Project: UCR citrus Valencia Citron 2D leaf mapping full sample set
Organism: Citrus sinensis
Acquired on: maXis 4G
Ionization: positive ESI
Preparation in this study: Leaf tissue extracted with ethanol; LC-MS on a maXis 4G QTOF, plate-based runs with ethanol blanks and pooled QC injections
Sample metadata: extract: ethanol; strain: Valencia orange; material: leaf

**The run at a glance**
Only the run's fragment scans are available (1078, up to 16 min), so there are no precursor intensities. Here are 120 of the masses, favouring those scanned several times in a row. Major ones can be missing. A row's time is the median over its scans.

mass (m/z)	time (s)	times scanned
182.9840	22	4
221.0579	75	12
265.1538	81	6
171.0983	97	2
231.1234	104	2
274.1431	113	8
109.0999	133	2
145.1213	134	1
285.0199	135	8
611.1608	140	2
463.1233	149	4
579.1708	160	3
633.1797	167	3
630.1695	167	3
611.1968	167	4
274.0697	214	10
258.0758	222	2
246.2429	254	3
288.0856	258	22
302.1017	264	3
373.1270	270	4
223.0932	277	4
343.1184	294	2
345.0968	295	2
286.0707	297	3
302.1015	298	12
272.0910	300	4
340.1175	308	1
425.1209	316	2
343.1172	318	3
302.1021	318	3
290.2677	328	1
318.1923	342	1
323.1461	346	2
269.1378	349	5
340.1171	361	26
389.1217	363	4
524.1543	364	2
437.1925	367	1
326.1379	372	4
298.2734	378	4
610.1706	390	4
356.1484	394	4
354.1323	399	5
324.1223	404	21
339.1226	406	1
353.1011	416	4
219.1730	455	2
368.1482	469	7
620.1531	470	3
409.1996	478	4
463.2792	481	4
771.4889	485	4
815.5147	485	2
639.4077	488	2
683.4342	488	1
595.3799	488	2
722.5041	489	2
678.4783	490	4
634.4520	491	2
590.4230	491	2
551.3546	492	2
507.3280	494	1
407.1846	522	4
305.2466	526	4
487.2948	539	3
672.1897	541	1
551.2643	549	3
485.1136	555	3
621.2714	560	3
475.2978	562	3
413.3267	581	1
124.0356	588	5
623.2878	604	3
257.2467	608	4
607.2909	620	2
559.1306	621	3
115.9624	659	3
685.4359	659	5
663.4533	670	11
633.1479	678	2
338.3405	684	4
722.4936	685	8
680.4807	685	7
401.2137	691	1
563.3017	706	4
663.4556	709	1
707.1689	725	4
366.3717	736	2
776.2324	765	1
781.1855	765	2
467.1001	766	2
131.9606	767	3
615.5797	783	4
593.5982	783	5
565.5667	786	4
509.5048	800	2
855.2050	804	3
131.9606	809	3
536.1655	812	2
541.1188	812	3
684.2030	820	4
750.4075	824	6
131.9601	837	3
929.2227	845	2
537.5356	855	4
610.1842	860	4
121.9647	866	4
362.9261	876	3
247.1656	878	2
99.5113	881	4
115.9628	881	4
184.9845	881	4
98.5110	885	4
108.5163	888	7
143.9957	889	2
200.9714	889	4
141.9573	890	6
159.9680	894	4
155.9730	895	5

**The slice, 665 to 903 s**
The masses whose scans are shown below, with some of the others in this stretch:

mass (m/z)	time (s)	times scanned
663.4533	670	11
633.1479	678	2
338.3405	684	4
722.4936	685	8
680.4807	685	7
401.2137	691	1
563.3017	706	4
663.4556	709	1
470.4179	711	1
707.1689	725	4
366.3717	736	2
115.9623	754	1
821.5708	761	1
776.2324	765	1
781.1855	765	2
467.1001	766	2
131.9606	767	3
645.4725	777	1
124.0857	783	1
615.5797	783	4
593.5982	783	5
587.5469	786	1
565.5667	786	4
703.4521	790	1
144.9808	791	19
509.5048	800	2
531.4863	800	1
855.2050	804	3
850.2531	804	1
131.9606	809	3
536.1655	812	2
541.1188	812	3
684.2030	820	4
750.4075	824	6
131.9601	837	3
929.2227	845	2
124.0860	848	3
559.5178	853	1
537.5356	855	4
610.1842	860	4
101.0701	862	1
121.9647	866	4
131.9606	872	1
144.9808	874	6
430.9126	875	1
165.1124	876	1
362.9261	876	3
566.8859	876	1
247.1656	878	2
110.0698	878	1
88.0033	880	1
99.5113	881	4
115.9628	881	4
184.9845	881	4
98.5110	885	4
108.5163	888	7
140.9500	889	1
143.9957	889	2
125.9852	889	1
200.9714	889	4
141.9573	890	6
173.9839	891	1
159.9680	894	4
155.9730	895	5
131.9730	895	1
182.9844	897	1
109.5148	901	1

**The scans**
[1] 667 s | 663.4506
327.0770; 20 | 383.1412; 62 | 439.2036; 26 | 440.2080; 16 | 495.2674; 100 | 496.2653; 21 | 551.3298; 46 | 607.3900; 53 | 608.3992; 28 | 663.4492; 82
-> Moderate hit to Tris(2,4-di-tert-butylphenyl)phosphate, CC(C)(C)c1ccc(OP(=O)(Oc2ccc(C(C)(C)C)cc2C(C)(C)C)Oc2ccc(C(C)(C)C)cc2C(C)(C)C)c(C(C)(C)C)c1; C42H63O4P as [M+H]+. The formula is firmer than the structure.
Peak assignments:
383.1412: C22H24O4P+
439.2036: C26H32O4P+
495.2674: C30H40O4P+
551.3298: C34H48O4P+
607.3900: C38H56O4P+ (loss of C4H8)

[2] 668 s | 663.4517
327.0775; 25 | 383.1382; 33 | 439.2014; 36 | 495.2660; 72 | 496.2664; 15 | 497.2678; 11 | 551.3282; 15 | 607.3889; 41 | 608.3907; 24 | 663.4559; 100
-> C42H63O4P, [M+H]+: Tris(2,4-di-tert-butylphenyl)phosphate or an isomer (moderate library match). CC(C)(C)c1ccc(OP(=O)(Oc2ccc(C(C)(C)C)cc2C(C)(C)C)Oc2ccc(C(C)(C)C)cc2C(C)(C)C)c(C(C)(C)C)c1.
Peak assignments:
383.1382: C22H24O4P+
439.2014: C26H32O4P+
495.2660: C30H40O4P+
551.3282: C34H48O4P+
607.3889: C38H56O4P+ (loss of C4H8)
663.4559: precursor

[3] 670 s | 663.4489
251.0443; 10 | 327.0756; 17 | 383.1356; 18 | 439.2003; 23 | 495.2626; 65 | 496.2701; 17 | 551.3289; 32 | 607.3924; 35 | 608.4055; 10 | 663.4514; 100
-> [M+H]+ of C42H63O4P. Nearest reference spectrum Tris(2,4-di-tert-butylphenyl)phosphate, c1(C(C)(C)C)ccc(OP(=O)(Oc2ccc(C(C)(C)C)cc2C(C)(C)C)Oc2ccc(C(C)(C)C)cc2C(C)(C)C)c(C(C)(C)C)c1; the fit is partial, so an isomer is as likely.
Peak assignments:
327.0756: C18H16O4P+
439.2003: C26H32O4P+
495.2626: C30H40O4P+
551.3289: C34H48O4P+
607.3924: C38H56O4P+ (loss of C4H8)
663.4514: precursor

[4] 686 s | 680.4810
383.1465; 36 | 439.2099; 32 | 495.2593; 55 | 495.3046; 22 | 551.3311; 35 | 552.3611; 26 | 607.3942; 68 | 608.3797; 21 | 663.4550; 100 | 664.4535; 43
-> Tentative composition C42H67NO4P+.
Peak assignments:
495.3046: C31H44O3P+
551.3311: C34H48O4P+
552.3611: C34H51NO3P+
607.3942: C38H56O4P+ (loss of C4H11N)
608.3797: C37H55NO4P+ (loss of C5H12)
663.4550: C42H64O4P+ (loss of NH3)

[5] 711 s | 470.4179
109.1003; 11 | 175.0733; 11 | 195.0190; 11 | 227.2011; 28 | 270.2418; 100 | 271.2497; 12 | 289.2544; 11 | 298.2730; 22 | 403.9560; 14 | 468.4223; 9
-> Tentative composition C28H56NO4+.
Peak assignments:
109.1003: C8H13+
227.2011: C14H27O2+
270.2418: C16H32NO2+
298.2730: C18H36NO2+

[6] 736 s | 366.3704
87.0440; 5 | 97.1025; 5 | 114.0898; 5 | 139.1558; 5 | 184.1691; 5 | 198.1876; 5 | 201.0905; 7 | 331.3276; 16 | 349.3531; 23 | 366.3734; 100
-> The ion is C24H48NO+. This scan alone may not settle the call.

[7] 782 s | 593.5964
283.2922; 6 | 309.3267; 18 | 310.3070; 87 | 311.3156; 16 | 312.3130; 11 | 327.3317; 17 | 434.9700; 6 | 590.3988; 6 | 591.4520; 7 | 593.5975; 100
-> Tentatively CCCCCCCCCCCCCCCCCC(=O)NCCNC(=O)CCCCCCCCCCCCCCCCC or a related isomer (C38H76N2O2, [M+H]+).
Peak assignments:
309.3267: C20H41N2+
310.3070: C20H40NO+
593.5975: precursor

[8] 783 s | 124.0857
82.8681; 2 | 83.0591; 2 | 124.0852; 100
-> The ion is C6H10N3+. This scan alone may not settle the call.
Peak assignments:
83.0591: C4H7N2+ (loss of C2H3N)
124.0852: precursor

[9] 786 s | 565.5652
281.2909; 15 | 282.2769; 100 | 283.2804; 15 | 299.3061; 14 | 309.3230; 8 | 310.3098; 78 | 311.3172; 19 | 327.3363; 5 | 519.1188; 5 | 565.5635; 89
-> Likely N-[2-(hexadecanoylamino)ethyl]octadecanamide, CCCCCCCCCCCCCCCCCC(=O)NCCNC(=O)CCCCCCCCCCCCCCC or a close isomer (C36H72N2O2, [M+H]+).
Peak assignments:
282.2769: C18H36NO+
299.3061: C18H39N2O+
309.3230: C20H41N2+
310.3098: C20H40NO+
327.3363: C20H43N2O+
565.5635: precursor

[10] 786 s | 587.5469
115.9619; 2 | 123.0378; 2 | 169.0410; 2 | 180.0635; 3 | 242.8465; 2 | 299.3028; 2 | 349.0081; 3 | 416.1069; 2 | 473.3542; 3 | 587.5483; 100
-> Elutes with scan 9, and together they fit one molecule, C36H72N2O2, as [M+H]+ there and [M+Na]+ here. That would make the ion C36H72N2NaO2+.

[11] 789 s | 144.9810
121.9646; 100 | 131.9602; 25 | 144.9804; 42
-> Reads as inorganic or metal-containing ion.

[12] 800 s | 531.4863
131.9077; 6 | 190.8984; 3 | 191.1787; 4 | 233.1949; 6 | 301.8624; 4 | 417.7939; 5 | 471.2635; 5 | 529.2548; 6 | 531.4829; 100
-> The ion is C32H64N2NaO2+. Another ion of the same compound would help confirm this.

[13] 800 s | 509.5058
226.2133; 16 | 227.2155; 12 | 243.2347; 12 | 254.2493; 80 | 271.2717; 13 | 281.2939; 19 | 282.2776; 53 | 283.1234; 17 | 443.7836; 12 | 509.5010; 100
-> The ion is C32H65N2O2+. This scan alone may not settle the call.

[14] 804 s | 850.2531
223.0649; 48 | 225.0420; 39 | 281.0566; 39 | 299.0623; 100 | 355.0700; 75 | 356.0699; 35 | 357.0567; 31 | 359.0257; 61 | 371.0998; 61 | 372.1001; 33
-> Reads as siloxane background ion.

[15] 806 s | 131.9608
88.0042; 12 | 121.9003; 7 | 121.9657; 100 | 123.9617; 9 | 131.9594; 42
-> Reads as inorganic or metal-containing ion. This scan alone may not settle the call.

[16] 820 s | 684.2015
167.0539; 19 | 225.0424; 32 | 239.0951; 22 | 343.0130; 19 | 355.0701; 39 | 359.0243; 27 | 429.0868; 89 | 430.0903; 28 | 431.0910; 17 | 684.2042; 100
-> Reads as siloxane background ion. This scan alone may not settle the call.

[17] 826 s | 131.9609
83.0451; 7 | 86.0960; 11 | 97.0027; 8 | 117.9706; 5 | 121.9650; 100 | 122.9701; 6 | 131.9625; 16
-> Reads as inorganic or metal-containing ion. This scan alone may not settle the call.

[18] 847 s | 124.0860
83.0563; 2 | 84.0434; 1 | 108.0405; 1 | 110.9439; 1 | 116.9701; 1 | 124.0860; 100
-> The ion is C6H10N3+. This scan alone may not settle the call.

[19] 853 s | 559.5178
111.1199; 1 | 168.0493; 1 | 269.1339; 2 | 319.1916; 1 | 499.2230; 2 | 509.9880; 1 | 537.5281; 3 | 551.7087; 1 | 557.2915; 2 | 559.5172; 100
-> The ion is C34H68N2NaO2+. Another ion of the same compound would help confirm this.

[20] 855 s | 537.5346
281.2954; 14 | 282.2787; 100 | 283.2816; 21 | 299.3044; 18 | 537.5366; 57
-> Tentatively N-[2-(hexadecanoylamino)ethyl]hexadecanamide, CCCCCCCCCCCCCCCC(=O)NCCNC(=O)CCCCCCCCCCCCCCC or a related isomer (C34H68N2O2, [M+H]+). Class: Fatty Acyls.
Peak assignments:
281.2954: C18H37N2+
282.2787: C18H36NO+
299.3044: C18H39N2O+
537.5366: precursor

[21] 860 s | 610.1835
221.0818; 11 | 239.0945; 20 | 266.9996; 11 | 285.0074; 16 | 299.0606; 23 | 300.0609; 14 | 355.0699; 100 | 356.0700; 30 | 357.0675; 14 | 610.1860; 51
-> Reads as siloxane background ion.

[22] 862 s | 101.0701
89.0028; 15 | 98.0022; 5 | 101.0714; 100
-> Tentative composition C4H9N2O+. This scan alone may not settle the call.

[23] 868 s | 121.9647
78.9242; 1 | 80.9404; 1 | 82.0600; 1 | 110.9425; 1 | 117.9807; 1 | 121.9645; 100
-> Reads as inorganic or metal-containing ion. This scan alone may not settle the call.

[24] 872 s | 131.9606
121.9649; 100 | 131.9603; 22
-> Reads as inorganic or metal-containing ion. This scan alone may not settle the call.

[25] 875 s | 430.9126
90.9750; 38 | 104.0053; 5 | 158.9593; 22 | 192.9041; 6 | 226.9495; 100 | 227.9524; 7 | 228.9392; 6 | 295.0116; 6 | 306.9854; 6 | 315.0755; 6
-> Reads as salt cluster ion.

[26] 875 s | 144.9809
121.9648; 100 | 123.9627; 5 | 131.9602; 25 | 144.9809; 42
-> Reads as inorganic or metal-containing ion.

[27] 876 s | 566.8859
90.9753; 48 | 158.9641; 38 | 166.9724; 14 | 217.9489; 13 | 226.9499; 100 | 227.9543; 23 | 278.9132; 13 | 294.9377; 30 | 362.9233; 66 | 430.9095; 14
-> Reads as salt cluster ion.

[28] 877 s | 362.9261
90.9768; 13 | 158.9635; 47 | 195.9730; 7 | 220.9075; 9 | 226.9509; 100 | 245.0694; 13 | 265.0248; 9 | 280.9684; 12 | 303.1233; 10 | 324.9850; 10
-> Reads as salt cluster ion.

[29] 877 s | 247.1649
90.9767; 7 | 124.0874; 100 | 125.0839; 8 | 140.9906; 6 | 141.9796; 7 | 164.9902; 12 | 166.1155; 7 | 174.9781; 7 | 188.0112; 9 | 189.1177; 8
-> The ion is C12H19N6+. This scan alone may not settle the call.
Peak assignments:
124.0874: C6H10N3+

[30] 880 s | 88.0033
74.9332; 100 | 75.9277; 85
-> Reads as inorganic or metal-containing ion. This scan alone may not settle the call.

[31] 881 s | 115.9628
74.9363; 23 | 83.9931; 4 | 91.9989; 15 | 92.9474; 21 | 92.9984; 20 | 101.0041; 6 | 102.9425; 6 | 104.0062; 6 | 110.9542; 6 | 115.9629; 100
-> Reads as inorganic or metal-containing ion. This scan alone may not settle the call.

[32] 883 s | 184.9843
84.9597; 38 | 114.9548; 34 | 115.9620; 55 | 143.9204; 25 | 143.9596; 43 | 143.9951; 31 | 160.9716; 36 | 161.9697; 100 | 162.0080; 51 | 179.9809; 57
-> Reads as inorganic or metal-containing ion. This scan alone may not settle the call.

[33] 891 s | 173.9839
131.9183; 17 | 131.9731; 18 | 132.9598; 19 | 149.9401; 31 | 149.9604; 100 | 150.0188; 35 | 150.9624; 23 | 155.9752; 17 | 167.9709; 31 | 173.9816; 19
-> Reads as inorganic or metal-containing ion. This scan alone may not settle the call.

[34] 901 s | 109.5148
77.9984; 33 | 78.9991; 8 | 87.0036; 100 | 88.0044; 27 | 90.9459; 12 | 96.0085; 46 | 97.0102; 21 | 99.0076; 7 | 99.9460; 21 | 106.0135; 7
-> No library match. No confident formula.

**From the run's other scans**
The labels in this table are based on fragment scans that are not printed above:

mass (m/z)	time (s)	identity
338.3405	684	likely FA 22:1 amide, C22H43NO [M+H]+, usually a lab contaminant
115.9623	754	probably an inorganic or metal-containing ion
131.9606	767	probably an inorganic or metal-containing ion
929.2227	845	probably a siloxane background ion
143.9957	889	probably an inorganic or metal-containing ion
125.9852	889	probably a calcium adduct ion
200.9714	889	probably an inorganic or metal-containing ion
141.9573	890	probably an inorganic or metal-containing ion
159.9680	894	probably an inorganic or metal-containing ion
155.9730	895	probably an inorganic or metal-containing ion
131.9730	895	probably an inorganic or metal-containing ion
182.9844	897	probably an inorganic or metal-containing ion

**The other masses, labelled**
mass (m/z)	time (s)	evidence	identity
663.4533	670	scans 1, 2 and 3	tentatively Tris(2,4-di-tert-butylphenyl)phosphate or an isomer, C42H63O4P [M+H]+, usually a lab contaminant
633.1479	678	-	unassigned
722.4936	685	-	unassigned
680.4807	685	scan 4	tentatively C42H67NO4P+
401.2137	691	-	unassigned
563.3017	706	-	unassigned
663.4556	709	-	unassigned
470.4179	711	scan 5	tentatively C28H56NO4+
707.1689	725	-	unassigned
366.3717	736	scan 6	probably C24H48NO+
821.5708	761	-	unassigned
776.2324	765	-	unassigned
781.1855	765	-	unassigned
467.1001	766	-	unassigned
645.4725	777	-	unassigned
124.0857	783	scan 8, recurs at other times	probably C6H10N3+ (perhaps background, or a peak's tail)
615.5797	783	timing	probably [M+Na]+ of the molecule that gives 593.5982 (C38H76N2O2), usually a lab contaminant
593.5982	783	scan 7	tentatively CCCCCCCCCCCCCCCCCC(=O)NCCNC(=O)CCCCCCCCCCCCCCCCC or an isomer, C38H76N2O2 [M+H]+, usually a lab contaminant
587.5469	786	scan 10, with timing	probably [M+Na]+ of the molecule that gives 565.5667 (likely N-[2-(hexadecanoylamino)ethyl]octadecanamide or an isomer), usually a lab contaminant
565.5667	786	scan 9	likely N-[2-(hexadecanoylamino)ethyl]octadecanamide or an isomer, C36H72N2O2 [M+H]+, usually a lab contaminant
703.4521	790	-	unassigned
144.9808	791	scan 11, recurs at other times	probably an inorganic or metal-containing ion (perhaps background, or a peak's tail)
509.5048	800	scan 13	probably C32H65N2O2+
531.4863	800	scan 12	probably C32H64N2NaO2+
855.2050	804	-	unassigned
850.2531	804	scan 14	probably a siloxane background ion
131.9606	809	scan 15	probably an inorganic or metal-containing ion
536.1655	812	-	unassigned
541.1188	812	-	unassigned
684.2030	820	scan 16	probably a siloxane background ion
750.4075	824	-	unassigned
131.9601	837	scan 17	probably an inorganic or metal-containing ion
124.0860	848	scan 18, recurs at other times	probably C6H10N3+ (perhaps background, or a peak's tail)
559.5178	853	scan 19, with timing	probably [M+Na]+ of the molecule that gives 537.5356 (tentatively N-[2-(hexadecanoylamino)ethyl]hexadecanamide or an isomer), usually a lab contaminant
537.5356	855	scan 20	tentatively N-[2-(hexadecanoylamino)ethyl]hexadecanamide or an isomer, C34H68N2O2 [M+H]+, usually a lab contaminant
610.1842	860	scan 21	probably a siloxane background ion
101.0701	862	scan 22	tentatively C4H9N2O+
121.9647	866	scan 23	probably an inorganic or metal-containing ion
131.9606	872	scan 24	probably an inorganic or metal-containing ion
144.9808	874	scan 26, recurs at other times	probably an inorganic or metal-containing ion (perhaps background, or a peak's tail)
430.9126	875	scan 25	probably a salt cluster ion
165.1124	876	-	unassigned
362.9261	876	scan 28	probably a salt cluster ion
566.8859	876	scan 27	probably a salt cluster ion
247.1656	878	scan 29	probably C12H19N6+
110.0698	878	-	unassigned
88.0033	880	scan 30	probably an inorganic or metal-containing ion
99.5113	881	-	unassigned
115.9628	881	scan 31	probably an inorganic or metal-containing ion
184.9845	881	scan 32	probably an inorganic or metal-containing ion
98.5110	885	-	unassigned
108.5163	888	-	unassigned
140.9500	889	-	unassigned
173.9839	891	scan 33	probably an inorganic or metal-containing ion
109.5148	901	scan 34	unassigned

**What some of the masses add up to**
- At 783 s, 2 masses probably come from one molecule, tentatively CCCCCCCCCCCCCCCCCC(=O)NCCNC(=O)CCCCCCCCCCCCCCCCC or an isomer (C38H76N2O2), usually a lab contaminant: 593.5982 [M+H]+ and 615.5797 [M+Na]+.
- At 786 s, 2 masses probably come from one molecule, likely N-[2-(hexadecanoylamino)ethyl]octadecanamide or an isomer (C36H72N2O2), usually a lab contaminant: 565.5667 [M+H]+ and 587.5469 [M+Na]+.
- At 855 s, 2 masses probably come from one molecule, tentatively N-[2-(hexadecanoylamino)ethyl]hexadecanamide or an isomer (C34H68N2O2), usually a lab contaminant: 537.5356 [M+H]+ and 559.5178 [M+Na]+.